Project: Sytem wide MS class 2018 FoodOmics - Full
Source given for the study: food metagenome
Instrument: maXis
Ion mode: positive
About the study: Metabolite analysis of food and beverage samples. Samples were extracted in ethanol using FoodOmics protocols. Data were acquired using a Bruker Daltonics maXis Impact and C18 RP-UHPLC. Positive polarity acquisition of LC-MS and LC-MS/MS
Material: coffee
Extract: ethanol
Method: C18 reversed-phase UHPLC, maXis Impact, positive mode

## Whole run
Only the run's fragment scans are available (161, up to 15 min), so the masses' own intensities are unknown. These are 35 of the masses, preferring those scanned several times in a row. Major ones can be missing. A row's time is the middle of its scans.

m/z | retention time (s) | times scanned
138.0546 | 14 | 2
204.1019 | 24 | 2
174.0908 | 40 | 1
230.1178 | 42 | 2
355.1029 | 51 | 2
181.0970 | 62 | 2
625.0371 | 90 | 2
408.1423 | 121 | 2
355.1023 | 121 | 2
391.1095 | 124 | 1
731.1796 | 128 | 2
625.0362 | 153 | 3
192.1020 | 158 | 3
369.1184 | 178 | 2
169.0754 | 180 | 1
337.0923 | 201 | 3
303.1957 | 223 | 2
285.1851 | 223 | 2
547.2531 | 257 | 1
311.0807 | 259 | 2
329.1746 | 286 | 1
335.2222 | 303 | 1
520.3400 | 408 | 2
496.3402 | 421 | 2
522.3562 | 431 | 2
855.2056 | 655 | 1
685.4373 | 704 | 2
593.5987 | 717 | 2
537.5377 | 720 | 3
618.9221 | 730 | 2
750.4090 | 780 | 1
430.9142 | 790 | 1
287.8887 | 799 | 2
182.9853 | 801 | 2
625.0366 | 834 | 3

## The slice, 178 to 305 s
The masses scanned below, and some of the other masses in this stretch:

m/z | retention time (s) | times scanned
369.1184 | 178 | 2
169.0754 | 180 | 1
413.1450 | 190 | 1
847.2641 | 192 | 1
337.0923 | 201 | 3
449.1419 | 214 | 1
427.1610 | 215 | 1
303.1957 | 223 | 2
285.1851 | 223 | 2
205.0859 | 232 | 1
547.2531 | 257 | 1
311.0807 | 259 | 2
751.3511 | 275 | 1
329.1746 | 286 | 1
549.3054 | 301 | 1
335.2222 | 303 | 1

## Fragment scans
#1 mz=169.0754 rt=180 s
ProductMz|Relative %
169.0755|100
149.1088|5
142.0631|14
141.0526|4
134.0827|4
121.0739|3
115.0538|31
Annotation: C11H9N2+; most likely C11H8N2 as [M+H]+. No structure assigned. This scan alone may not settle the call.
Fragment ions:
- 169.0755: C11H9N2+ (precursor)
- 115.0538: C9H7+ (loss of C2H2N2)
Structure candidates for C11H8N2 [M+H]+, most likely first:
- Norharman, c1ccc2c(c1)[nH]c1cnccc12 (0.06)
- Carboline, c1ccc2c(c1)[nH]c1ncccc12 (0.04)
- something else (0.90)

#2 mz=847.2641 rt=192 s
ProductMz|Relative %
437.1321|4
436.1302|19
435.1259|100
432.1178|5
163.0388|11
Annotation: C38H48NaO20+; most likely C19H24O10 as [2M+Na]+. No structure assigned. This ion alone may not settle the call.
Fragment ions:
- 163.0388: C9H7O3+

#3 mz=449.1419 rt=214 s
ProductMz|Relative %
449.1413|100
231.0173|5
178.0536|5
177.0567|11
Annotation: Ion formula probably C20H26NaO10+. This ion alone may not settle the call.

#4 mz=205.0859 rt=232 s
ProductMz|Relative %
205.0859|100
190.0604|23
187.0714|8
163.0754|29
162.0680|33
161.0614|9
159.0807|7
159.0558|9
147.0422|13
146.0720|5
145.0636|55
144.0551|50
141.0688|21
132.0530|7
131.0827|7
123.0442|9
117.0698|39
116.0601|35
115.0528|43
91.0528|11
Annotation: Ion formula probably C12H13O3+. The call may need more than this one scan.

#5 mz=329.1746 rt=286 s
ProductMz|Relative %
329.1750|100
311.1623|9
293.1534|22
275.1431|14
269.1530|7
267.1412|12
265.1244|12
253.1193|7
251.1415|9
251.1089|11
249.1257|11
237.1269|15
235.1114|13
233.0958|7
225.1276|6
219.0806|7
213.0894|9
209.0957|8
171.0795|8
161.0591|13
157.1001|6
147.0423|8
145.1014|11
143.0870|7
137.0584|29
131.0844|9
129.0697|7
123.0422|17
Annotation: C20H25O4+; most likely C20H24O4 as [M+H]+. No structure assigned.
Fragment ions:
- 329.1750: C20H25O4+ (precursor)
- 311.1623: C20H23O3+ (loss of H2O)
- 293.1534: C20H21O2+ (loss of 2 H2O)
- 275.1431: C20H19O+ (loss of 3 H2O)
- 269.1530: C18H21O2+ (loss of C2H4O2)
- 251.1415: C18H19O+ (loss of C2H6O3)
- 249.1257: C18H17O+
- 237.1269: C17H17O+ (loss of C3H8O3)
- 235.1114: C17H15O+
- 233.0958: C17H13O+
- 225.1276: C16H17O+ (loss of C4H8O3)
- 213.0894: C14H13O2+ (loss of C6H12O2)
- 209.0957: C15H13O+ (loss of C5H12O3)
- 171.0795: C12H11O+ (loss of C8H14O3)
- 161.0591: C10H9O2+ (loss of C10H16O2)
- 157.1001: C12H13+ (loss of C8H12O4)
- 145.1014: C11H13+ (loss of C9H12O4)
- 137.0584: C8H9O2+ (loss of C12H16O2)
- 131.0844: C10H11+ (loss of C10H14O4)
- 129.0697: C10H9+

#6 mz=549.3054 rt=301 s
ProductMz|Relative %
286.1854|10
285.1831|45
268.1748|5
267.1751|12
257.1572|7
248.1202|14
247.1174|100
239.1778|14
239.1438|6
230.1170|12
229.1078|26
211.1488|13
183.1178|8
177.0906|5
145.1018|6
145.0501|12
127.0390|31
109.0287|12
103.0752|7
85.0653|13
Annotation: By mass alone: 127.0390 C6H7O3+, 109.0287 C6H5O2+, 103.0752 C5H11O2+, 85.0653 C5H9O+. Formula: undetermined. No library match.

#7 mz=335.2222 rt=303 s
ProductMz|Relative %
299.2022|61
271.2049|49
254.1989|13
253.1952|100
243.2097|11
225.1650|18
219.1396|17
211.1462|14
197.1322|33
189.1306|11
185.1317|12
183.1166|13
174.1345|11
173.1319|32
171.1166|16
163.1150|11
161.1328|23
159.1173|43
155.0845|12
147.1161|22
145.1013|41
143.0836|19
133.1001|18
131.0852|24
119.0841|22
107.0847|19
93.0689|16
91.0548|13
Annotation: C20H31O4+; most likely C20H30O4 as [M+H]+. No structure assigned.
Fragment ions:
- 271.2049: C19H27O+ (loss of CH2O2 + H2O)
- 253.1952: C19H25+
- 243.2097: C18H27+ (loss of C2H4O4)
- 185.1317: C14H17+ (loss of C6H14O4)
- 183.1166: C14H15+
- 173.1319: C13H17+ (loss of C7H14O4)
- 171.1166: C13H15+ (loss of C7H16O4)
- 161.1328: C12H17+ (loss of C8H14O4)
- 155.0845: C12H11+
- 147.1161: C11H15+ (loss of C9H16O4)
- 145.1013: C11H13+ (loss of C9H18O4)
- 133.1001: C10H13+
- 131.0852: C10H11+
- 119.0841: C9H11+
- 107.0847: C8H11+
- 93.0689: C7H9+
- 91.0548: C7H7+

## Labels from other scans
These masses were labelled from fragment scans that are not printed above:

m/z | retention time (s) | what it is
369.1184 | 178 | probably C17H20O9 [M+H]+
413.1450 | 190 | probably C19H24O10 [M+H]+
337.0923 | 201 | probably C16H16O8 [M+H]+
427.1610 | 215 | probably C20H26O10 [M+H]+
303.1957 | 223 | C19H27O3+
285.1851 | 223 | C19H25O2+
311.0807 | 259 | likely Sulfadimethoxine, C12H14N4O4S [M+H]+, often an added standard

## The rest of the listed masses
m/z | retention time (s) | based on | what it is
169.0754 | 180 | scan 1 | probably C11H8N2 [M+H]+
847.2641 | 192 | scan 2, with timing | probably [2M+Na]+ of the molecule that gives 413.1450 (C19H24O10)
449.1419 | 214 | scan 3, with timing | probably [M+Na]+ of the molecule that gives 427.1610 (C20H26O10)
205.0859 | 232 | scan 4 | tentatively C12H13O3+
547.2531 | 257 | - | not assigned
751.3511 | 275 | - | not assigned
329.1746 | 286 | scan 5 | probably C20H24O4 [M+H]+
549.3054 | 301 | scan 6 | not assigned
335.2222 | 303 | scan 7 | probably C20H30O4 [M+H]+

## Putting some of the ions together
- At 190 s, 2 masses probably come from one molecule, C19H24O10: 413.1450 [M+H]+ and 847.2641 [2M+Na]+.
- At 215 s, 2 masses probably come from one molecule, C20H26O10: 427.1610 [M+H]+ and 449.1419 [M+Na]+.